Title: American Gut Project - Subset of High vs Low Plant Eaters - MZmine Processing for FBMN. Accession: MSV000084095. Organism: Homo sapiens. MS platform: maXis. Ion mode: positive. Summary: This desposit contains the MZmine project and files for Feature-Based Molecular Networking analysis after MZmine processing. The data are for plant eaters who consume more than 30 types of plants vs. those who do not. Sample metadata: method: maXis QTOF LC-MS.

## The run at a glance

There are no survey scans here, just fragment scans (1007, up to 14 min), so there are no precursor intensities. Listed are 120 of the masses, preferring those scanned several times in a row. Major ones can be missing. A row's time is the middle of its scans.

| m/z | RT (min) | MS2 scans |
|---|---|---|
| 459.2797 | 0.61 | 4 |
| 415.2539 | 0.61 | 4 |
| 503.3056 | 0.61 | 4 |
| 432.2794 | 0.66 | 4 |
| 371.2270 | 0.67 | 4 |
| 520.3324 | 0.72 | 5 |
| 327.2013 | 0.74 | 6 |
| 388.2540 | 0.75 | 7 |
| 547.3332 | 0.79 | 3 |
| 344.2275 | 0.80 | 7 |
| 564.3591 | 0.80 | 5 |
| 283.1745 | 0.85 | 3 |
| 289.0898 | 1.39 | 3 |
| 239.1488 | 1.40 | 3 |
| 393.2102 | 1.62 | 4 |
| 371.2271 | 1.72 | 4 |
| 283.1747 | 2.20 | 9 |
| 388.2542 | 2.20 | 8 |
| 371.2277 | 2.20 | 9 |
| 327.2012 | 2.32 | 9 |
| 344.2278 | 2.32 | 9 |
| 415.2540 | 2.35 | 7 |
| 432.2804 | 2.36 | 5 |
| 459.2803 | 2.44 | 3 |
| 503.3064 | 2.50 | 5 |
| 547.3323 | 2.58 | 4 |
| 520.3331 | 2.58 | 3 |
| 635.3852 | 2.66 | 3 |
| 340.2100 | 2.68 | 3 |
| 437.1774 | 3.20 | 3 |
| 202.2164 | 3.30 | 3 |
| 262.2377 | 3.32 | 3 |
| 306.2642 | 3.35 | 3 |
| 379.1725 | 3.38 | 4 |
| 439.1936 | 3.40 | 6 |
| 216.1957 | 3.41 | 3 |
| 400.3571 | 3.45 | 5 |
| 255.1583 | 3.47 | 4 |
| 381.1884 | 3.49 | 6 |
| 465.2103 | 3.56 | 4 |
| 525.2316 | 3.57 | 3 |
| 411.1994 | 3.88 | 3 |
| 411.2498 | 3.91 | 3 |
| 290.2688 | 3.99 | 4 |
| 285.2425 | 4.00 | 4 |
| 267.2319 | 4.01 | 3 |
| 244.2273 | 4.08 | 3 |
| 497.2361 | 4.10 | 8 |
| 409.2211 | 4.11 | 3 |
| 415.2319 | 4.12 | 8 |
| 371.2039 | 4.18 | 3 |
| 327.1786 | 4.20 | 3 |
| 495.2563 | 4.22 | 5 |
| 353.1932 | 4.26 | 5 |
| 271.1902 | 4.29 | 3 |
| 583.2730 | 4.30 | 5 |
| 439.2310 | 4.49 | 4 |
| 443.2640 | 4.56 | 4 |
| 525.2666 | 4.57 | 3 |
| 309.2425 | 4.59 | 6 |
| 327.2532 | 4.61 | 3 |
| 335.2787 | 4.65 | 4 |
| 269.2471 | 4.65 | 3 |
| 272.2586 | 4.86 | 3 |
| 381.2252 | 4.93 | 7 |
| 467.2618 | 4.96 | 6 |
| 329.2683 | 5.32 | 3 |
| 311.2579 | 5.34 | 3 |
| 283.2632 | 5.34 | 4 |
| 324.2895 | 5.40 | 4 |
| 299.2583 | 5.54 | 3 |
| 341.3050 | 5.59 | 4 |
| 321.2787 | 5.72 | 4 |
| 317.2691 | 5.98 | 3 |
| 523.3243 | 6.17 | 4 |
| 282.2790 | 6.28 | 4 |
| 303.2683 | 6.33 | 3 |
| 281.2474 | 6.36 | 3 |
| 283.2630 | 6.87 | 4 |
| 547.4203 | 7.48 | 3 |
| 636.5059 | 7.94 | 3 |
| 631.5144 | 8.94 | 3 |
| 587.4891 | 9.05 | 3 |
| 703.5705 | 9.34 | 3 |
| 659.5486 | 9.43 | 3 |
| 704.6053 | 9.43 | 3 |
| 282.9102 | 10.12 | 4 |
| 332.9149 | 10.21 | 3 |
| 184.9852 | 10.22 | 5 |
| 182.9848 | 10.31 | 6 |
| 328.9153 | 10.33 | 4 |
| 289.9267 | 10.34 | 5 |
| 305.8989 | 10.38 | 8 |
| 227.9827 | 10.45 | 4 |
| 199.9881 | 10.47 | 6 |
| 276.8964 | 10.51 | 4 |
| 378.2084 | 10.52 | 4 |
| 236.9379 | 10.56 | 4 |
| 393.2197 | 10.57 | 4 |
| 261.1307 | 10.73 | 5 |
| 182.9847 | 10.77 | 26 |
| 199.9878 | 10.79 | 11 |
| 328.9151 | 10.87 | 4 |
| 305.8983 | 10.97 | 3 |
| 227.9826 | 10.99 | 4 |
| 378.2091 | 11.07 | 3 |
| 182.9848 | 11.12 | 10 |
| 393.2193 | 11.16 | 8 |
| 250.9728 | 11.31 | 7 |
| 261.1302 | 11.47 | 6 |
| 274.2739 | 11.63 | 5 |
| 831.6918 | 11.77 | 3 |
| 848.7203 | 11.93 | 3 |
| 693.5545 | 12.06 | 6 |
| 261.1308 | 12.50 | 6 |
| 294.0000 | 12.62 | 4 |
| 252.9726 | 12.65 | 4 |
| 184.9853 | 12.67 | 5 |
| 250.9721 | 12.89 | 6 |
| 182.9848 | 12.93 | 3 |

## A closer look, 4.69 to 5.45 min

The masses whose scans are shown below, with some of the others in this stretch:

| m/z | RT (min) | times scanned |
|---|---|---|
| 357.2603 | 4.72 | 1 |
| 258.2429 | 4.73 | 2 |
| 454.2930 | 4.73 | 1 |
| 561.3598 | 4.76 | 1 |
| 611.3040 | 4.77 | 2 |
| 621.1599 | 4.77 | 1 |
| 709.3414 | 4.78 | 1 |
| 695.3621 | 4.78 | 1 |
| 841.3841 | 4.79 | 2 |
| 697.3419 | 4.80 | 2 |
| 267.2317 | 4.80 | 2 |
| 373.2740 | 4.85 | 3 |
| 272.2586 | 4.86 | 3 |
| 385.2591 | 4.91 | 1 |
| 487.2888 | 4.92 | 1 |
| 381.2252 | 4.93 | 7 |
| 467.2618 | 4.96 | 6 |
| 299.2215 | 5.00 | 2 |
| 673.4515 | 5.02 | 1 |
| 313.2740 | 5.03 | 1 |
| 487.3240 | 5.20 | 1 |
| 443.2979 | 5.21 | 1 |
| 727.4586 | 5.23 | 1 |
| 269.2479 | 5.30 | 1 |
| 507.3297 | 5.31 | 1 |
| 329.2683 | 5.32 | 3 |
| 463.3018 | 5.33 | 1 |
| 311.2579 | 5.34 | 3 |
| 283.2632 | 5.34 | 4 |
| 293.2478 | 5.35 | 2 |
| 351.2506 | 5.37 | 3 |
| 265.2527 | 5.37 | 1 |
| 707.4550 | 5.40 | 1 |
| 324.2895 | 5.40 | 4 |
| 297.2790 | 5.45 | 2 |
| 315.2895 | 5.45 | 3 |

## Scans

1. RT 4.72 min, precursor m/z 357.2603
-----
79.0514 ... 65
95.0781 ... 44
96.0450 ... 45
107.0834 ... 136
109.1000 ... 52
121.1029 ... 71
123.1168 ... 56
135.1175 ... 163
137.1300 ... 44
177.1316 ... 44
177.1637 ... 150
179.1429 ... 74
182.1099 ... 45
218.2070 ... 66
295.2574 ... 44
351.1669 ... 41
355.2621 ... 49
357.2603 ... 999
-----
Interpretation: Composition C18H38NaO5+; not identified further. Another ion of the same compound would help confirm this.

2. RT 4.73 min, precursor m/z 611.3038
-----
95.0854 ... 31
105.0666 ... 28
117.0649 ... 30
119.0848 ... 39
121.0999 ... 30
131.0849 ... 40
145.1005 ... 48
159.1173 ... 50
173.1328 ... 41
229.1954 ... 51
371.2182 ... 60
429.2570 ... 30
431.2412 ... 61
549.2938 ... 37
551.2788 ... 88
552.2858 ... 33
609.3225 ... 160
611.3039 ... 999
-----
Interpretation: Precursor loses C2H4O2 to 551.2788. Fragments with one fitting formula: 145.1005 C11H13+, 131.0849 C10H11+, 121.0999 C9H13+, 119.0848 C9H11+, 117.0649 C4H9N2O2+, 95.0854 C7H11+. Formula: undetermined. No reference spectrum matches.

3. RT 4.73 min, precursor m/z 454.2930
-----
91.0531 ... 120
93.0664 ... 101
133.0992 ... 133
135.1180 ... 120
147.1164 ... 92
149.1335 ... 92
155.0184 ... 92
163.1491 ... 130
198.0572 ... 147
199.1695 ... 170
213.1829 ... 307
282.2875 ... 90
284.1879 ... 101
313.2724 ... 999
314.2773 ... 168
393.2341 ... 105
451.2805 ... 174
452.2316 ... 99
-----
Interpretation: LPE 16:0, C21H44NO7P, [M+H]+; lysophosphatidylethanolamine by its class-specific fragments. Branching and the place of the chain on the backbone are not determined.
Peak assignments:
- 91.0531 = C7H7+
- 147.1164 = C11H15+
- 213.1829 = C13H25O2+
- 313.2724 = C19H37O3+

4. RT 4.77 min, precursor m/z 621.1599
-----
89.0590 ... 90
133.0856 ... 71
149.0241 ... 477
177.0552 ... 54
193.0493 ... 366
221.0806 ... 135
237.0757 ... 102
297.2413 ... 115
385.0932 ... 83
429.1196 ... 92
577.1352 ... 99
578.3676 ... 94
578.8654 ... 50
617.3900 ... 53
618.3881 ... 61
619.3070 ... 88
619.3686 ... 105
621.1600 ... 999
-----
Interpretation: C32H29O13+; most likely C32H28O13 as [M+H]+. No structure assigned.

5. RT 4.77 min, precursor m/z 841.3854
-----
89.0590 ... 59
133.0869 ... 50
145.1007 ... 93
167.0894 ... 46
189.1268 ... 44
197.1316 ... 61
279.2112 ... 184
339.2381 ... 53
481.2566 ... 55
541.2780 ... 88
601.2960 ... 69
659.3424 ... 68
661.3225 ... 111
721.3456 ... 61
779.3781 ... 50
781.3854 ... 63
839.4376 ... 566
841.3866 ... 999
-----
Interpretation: Fragments with one fitting formula: 145.1007 C11H13+, 89.0590 C4H9O2+. Formula: undetermined. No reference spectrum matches.

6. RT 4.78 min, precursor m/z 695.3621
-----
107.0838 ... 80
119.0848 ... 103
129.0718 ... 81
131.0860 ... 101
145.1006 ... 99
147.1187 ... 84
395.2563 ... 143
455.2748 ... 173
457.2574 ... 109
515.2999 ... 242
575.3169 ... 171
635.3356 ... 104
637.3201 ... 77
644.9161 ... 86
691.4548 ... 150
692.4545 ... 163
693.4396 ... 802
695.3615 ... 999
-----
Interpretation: Best ion formula, uncertain: C36H55O13+.

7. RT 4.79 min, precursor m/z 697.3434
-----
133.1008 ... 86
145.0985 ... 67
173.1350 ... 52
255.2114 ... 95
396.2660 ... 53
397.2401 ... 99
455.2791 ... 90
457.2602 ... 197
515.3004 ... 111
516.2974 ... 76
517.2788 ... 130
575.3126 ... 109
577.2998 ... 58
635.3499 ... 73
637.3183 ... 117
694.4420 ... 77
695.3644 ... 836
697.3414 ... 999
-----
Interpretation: Precursor loses C2H4O2 to 637.3183, C6H12O6 to 517.2788. Fragments with one fitting formula: 133.1008 C10H13+. Formula: undetermined. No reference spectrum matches.

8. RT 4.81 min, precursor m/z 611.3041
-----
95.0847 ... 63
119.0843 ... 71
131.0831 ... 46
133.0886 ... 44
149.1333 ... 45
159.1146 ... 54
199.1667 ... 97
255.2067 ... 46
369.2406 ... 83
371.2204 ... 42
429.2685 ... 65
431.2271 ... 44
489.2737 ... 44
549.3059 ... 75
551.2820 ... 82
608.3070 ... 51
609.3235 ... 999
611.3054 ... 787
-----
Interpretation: Fragments with one fitting formula: 119.0843 C9H11+, 95.0847 C7H11+. Formula: undetermined. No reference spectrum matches.

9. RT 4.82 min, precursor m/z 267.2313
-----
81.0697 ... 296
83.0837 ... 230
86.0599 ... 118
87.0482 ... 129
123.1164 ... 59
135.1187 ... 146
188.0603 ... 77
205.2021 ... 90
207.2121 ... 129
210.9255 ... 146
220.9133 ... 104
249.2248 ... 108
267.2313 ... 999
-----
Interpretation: Best ion formula, uncertain: C17H31O2+.

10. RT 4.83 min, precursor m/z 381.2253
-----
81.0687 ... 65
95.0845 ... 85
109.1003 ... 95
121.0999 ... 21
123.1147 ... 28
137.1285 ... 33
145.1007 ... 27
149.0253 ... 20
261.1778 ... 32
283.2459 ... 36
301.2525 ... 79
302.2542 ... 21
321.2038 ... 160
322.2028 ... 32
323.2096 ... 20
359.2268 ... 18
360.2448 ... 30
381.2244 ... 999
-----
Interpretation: C19H34NaO6+; most likely C19H34O6 as [M+Na]+. No structure assigned. A better scan would help confirm this. Estimated probability 0.93.
Peak assignments:
- 81.0687 = C6H9+
- 95.0845 = C7H11+
- 109.1003 = C8H13+
- 121.0999 = C9H13+
- 145.1007 = C11H13+
- 321.2038 = C19H29O4+
- 381.2244 = C19H34NaO6+ (precursor)

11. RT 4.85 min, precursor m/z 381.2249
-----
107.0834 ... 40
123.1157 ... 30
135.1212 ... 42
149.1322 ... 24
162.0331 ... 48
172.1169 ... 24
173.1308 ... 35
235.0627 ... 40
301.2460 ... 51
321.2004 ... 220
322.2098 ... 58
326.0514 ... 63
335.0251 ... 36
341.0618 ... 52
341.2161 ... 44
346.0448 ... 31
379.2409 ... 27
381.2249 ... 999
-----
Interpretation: Best ion formula, uncertain: C19H34NaO6+.

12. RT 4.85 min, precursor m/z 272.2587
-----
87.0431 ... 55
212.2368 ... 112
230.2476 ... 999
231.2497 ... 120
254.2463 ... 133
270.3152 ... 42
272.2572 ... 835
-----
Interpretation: [M+H]+ of C16H33NO2; a weak lead is N-dodecyl-N-(2-hydroxyethyl)acetamide, CCCCCCCCCCCCN(CCO)C(C)=O or something close to it. Estimated probability 0.68. Likely class: Carboxylic acids and derivatives.
Peak assignments:
- 87.0431 = C4H7O2+
- 212.2368 = C14H30N+ loss of C2H4O2
- 230.2476 = C14H32NO+ loss of C2H2O
- 254.2463 = C16H32NO+ loss of H2O
- 272.2572 = C16H34NO2+ (precursor)

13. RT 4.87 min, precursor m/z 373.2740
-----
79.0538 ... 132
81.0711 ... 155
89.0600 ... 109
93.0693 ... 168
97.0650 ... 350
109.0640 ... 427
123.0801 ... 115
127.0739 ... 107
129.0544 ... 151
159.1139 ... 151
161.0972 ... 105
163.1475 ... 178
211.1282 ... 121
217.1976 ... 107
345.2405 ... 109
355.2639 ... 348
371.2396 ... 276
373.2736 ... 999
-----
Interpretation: Composition C24H37O3+; not identified further.

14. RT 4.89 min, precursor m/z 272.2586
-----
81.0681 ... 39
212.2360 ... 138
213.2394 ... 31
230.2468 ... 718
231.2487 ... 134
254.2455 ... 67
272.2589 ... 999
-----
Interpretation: Precursor loses C2H2O to 230.2468, C2H4O2 to 212.2360. Formula candidates: C16H34NO2+ 0.92. If right, neutral C16H33NO2, [M+H]+. If C16H34NO2+: peaks explained: 254.2455 C16H32NO+, 230.2468 C14H32NO+, 212.2360 C14H30N+. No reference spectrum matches.

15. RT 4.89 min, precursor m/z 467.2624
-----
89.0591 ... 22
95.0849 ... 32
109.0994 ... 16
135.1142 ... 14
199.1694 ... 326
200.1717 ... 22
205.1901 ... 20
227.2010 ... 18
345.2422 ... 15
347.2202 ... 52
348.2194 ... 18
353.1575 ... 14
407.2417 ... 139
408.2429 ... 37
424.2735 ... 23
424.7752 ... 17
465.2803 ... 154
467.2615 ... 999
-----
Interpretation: Best ion formula, uncertain: C23H40NaO8+. A better scan would help confirm this.

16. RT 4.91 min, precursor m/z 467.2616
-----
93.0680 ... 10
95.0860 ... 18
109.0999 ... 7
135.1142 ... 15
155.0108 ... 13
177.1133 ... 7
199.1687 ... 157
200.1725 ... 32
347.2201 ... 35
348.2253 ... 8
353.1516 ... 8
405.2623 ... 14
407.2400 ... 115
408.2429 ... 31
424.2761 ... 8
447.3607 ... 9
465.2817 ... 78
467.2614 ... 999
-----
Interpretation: Best ion formula, uncertain: C23H40NaO8+. A better scan would help confirm this. Estimated probability 0.80.
Peak assignments:
- 109.0999 = C8H13+
- 199.1687 = C12H23O2+
- 347.2201 = C21H31O4+
- 467.2614 = C23H40NaO8+ (precursor)

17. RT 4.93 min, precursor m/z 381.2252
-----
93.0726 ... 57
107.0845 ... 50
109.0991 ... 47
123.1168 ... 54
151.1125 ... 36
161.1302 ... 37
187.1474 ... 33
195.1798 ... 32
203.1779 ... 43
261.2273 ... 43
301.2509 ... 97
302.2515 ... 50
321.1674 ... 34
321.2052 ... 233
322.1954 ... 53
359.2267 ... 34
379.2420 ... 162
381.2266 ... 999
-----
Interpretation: Fragments with one fitting formula: 123.1168 C9H15+, 107.0845 C8H11+. Formula: undetermined. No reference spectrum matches.

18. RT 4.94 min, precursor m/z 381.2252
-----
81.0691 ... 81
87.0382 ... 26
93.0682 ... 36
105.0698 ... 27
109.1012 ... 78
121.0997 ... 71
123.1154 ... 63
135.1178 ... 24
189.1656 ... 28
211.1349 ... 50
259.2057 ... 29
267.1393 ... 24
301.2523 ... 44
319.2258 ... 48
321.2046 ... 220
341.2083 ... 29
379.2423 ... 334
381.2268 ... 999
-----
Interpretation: Fragments with one fitting formula: 123.1154 C9H15+, 121.0997 C9H13+, 109.1012 C8H13+, 105.0698 C8H9+, 81.0691 C6H9+. Formula: undetermined. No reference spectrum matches.

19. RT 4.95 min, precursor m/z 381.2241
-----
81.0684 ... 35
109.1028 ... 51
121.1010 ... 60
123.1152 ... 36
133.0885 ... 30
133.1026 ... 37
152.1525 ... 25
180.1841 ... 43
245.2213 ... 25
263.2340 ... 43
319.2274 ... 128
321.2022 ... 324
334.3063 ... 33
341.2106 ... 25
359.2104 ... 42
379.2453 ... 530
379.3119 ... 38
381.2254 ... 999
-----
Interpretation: Precursor loses C2H4O2 to 321.2022. Fragments with one fitting formula: 123.1152 C9H15+, 121.1010 C9H13+. Formula: undetermined. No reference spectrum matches.

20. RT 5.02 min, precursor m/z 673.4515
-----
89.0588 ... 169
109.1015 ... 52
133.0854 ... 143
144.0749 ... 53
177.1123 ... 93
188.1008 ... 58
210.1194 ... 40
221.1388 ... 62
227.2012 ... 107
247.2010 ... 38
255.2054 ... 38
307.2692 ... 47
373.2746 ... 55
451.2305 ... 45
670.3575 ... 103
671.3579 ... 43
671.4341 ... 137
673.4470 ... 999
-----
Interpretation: Best ion formula, uncertain: C34H66NaO11+. The call may need more than this one scan.

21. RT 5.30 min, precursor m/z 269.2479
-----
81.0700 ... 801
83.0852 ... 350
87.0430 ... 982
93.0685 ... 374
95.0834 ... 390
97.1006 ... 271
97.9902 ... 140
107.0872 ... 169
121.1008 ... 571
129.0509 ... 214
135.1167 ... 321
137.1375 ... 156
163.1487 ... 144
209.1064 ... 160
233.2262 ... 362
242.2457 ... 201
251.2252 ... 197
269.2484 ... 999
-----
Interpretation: Precursor loses 2 H2O to 233.2262. Formula candidates: C17H33O2+ 0.80. If right, neutral C17H32O2, [M+H]+. If C17H33O2+: assigned ions: 233.2262 C17H29+, 135.1167 C10H15+, 121.1008 C9H13+, 97.1006 C7H13+, 93.0685 C7H9+, 87.0430 C4H7O2+, 83.0852 C6H11+, 81.0700 C6H9+. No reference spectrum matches.

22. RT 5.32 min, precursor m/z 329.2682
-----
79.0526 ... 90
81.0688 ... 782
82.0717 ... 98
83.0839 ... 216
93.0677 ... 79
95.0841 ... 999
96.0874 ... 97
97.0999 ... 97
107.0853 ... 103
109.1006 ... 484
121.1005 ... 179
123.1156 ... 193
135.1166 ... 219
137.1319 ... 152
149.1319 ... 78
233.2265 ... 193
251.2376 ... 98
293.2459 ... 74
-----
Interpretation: [M+H]+ of C19H36O4; a weak lead is Avocadene 1-acetate, C=CCCCCCCCCCCCC(O)CC(O)COC(C)=O or something close to it. Estimated probability 0.67. Likely class: Fatty Acyls.
Peak assignments:
- 81.0688 = C6H9+
- 95.0841 = C7H11+
- 97.0999 = C7H13+
- 107.0853 = C8H11+
- 109.1006 = C8H13+
- 121.1005 = C9H13+
- 123.1156 = C9H15+
- 135.1166 = C10H15+
- 137.1319 = C10H17+
- 149.1319 = C11H17+
- 293.2459 = C19H33O2+ loss of 2 H2O

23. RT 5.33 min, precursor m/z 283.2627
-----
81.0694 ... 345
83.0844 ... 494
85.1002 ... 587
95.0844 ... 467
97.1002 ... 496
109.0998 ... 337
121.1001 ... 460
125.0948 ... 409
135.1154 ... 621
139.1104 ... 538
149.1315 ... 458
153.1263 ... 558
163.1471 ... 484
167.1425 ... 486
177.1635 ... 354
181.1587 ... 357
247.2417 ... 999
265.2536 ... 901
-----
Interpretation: Composition C18H35O2+; not identified further. Estimated probability 1.00.
Peak assignments:
- 81.0694 = C6H9+
- 83.0844 = C6H11+
- 85.1002 = C6H13+
- 95.0844 = C7H11+
- 97.1002 = C7H13+
- 109.0998 = C8H13+
- 121.1001 = C9H13+
- 125.0948 = C8H13O+
- 135.1154 = C10H15+
- 139.1104 = C9H15O+
- 149.1315 = C11H17+
- 153.1263 = C10H17O+
- 167.1425 = C11H19O+
- 181.1587 = C12H21O+
- 247.2417 = C18H31+ loss of 2 H2O

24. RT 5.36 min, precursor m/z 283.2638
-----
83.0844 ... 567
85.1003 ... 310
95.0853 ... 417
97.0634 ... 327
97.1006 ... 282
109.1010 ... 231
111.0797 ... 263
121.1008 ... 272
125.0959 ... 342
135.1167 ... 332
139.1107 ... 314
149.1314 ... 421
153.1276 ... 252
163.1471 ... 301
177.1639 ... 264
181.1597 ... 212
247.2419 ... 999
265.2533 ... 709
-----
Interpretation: Composition C18H35O2+; not identified further. Estimated probability 1.00.
Peak assignments:
- 83.0844 = C6H11+
- 85.1003 = C6H13+
- 95.0853 = C7H11+
- 97.0634 = C6H9O+
- 97.1006 = C7H13+
- 109.1010 = C8H13+
- 111.0797 = C7H11O+
- 121.1008 = C9H13+
- 125.0959 = C8H13O+
- 135.1167 = C10H15+
- 139.1107 = C9H15O+
- 149.1314 = C11H17+
- 247.2419 = C18H31+ loss of 2 H2O

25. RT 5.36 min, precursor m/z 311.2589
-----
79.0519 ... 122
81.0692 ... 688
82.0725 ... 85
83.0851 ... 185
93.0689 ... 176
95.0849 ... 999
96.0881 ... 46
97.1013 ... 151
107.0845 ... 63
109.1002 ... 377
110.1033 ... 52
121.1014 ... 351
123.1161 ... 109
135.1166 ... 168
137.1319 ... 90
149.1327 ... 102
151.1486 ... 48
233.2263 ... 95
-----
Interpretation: Comes out with scan 22, and together they fit one molecule, C19H36O4, as [M+H]+ there and [M+H-H2O]+ here. That would make the ion C19H35O3+.
Peak assignments:
- 81.0692 = C6H9+
- 83.0851 = C6H11+
- 93.0689 = C7H9+
- 95.0849 = C7H11+
- 97.1013 = C7H13+
- 107.0845 = C8H11+
- 109.1002 = C8H13+
- 121.1014 = C9H13+
- 123.1161 = C9H15+
- 135.1166 = C10H15+
- 137.1319 = C10H17+
- 233.2263 = C17H29+ loss of C2H6O3

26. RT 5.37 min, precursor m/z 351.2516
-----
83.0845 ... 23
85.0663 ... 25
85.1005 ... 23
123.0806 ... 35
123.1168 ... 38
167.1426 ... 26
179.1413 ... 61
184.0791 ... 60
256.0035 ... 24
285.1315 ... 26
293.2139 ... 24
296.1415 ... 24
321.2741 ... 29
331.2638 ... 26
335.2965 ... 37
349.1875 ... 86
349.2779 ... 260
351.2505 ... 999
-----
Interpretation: Comes out with scan 22, and together they fit one molecule, C19H36O4, as [M+H]+ there and [M+Na]+ here. Without that clue: Fragments with one fitting formula: 167.1426 C11H19O+, 123.1168 C9H15+, 123.0806 C8H11O+, 85.1005 C6H13+, 83.0845 C6H11+. Formula: undetermined. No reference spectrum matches.

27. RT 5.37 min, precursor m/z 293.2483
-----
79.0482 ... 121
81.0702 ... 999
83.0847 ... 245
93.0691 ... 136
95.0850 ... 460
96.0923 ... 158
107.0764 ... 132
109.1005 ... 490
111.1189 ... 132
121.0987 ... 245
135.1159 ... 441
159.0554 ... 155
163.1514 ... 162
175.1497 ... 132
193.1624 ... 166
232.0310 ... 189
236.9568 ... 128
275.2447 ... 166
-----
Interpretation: Elutes with scan 22, and together they fit one molecule, C19H36O4, as [M+H]+ there and [M+H-2H2O]+ here. So this ion is probably C19H33O2+.
Peak assignments:
- 81.0702 = C6H9+
- 83.0847 = C6H11+
- 93.0691 = C7H9+
- 95.0850 = C7H11+
- 109.1005 = C8H13+
- 135.1159 = C10H15+

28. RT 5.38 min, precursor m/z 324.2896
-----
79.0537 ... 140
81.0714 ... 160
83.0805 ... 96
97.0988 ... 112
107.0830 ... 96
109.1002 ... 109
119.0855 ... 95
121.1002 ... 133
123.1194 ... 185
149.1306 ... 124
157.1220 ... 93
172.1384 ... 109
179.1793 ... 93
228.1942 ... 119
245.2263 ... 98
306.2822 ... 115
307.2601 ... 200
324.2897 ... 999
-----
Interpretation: Composition C20H38NO2+; not identified further.

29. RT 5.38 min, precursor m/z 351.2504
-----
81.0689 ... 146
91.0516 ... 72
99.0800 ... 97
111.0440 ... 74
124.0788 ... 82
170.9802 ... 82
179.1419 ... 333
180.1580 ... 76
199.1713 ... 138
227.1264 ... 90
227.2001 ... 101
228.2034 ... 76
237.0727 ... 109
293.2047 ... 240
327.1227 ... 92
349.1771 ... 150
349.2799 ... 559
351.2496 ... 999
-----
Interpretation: Appears at about the same time as scan 22, and together they fit one molecule, C19H36O4, as [M+H]+ there and [M+Na]+ here. So this ion is probably C19H36NaO4+.

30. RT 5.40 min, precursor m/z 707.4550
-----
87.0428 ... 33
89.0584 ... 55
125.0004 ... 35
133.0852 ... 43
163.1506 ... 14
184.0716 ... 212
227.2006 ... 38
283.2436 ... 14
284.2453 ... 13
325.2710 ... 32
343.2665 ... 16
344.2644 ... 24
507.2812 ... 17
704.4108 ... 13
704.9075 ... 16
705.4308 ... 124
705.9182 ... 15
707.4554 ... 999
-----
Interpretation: Fragments with one fitting formula: 89.0584 C4H9O2+, 87.0428 C4H7O2+. Formula: undetermined. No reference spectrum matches.

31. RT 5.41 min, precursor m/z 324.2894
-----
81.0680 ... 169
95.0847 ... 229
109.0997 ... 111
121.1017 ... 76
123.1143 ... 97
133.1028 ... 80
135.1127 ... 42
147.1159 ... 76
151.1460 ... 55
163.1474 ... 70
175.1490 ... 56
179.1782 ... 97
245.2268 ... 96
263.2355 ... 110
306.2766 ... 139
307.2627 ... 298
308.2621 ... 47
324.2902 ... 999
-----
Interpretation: Precursor loses H2O to 306.2766. Fragments with one fitting formula: 163.1474 C12H19+, 109.0997 C8H13+, 95.0847 C7H11+. Formula: undetermined. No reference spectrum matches.

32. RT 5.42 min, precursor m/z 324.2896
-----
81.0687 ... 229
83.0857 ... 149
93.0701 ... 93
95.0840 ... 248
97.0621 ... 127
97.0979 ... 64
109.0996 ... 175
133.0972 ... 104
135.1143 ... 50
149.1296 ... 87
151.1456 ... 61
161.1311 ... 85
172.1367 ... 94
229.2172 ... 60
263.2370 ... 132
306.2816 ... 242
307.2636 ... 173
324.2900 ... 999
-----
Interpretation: Tentatively the lipid NAE 18:2 (C20H37NO2, [M+H]+).

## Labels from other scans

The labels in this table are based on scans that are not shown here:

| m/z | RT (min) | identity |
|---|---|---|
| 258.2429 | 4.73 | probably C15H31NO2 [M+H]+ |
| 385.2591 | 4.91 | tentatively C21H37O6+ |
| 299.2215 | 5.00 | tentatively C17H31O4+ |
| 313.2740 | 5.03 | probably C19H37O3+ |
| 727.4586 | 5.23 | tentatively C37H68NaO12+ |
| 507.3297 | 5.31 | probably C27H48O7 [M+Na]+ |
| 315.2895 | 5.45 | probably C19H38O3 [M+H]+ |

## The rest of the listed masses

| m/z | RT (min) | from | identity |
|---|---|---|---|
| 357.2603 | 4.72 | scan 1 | probably C18H38NaO5+ |
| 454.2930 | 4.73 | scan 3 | LPE 16:0, C21H44NO7P [M+H]+ |
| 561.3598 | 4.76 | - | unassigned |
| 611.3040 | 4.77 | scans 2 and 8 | unassigned |
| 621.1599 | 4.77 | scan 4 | probably C32H28O13 [M+H]+ |
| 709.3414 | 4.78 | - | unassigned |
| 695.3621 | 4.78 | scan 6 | tentatively C36H55O13+ |
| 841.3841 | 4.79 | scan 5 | unassigned |
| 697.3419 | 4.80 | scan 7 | unassigned |
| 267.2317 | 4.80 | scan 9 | tentatively C17H31O2+ |
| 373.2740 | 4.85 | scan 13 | probably C24H37O3+ |
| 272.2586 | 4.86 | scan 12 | tentatively N-dodecyl-N-(2-hydroxyethyl)acetamide or an isomer, C16H33NO2 [M+H]+, usually a lab contaminant |
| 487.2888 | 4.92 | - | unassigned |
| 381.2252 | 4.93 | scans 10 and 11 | probably C19H34O6 [M+Na]+ |
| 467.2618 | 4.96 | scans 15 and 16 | tentatively C23H40NaO8+ |
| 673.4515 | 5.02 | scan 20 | tentatively C34H66NaO11+ |
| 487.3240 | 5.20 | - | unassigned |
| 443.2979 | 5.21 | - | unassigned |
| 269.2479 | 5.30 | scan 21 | unassigned |
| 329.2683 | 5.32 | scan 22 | tentatively Avocadene 1-acetate or an isomer, C19H36O4 [M+H]+ |
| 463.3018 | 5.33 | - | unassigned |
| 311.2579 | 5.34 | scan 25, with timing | probably [M+H-H2O]+ of the molecule that gives 329.2683 (tentatively Avocadene 1-acetate or an isomer) |
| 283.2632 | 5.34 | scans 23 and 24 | C18H35O2+ |
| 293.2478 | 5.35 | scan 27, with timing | probably [M+H-2H2O]+ of the molecule that gives 329.2683 (tentatively Avocadene 1-acetate or an isomer) |
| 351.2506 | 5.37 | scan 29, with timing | probably [M+Na]+ of the molecule that gives 329.2683 (tentatively Avocadene 1-acetate or an isomer) |
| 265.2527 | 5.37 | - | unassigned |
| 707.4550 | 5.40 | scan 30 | unassigned |
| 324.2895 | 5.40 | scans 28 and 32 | tentatively NAE 18:2, C20H37NO2 [M+H]+ |
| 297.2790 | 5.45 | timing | probably [M+H-H2O]+ of the molecule that gives 315.2895 (C19H38O3) |

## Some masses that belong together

- At 5.32 min, 4 masses probably come from one molecule, tentatively Avocadene 1-acetate or an isomer (C19H36O4): 329.2683 [M+H]+, 351.2506 [M+Na]+, 311.2579 [M+H-H2O]+ and 293.2478 [M+H-2H2O]+.
- At 5.45 min, 2 masses probably come from one molecule, C19H38O3: 315.2895 [M+H]+ and 297.2790 [M+H-H2O]+.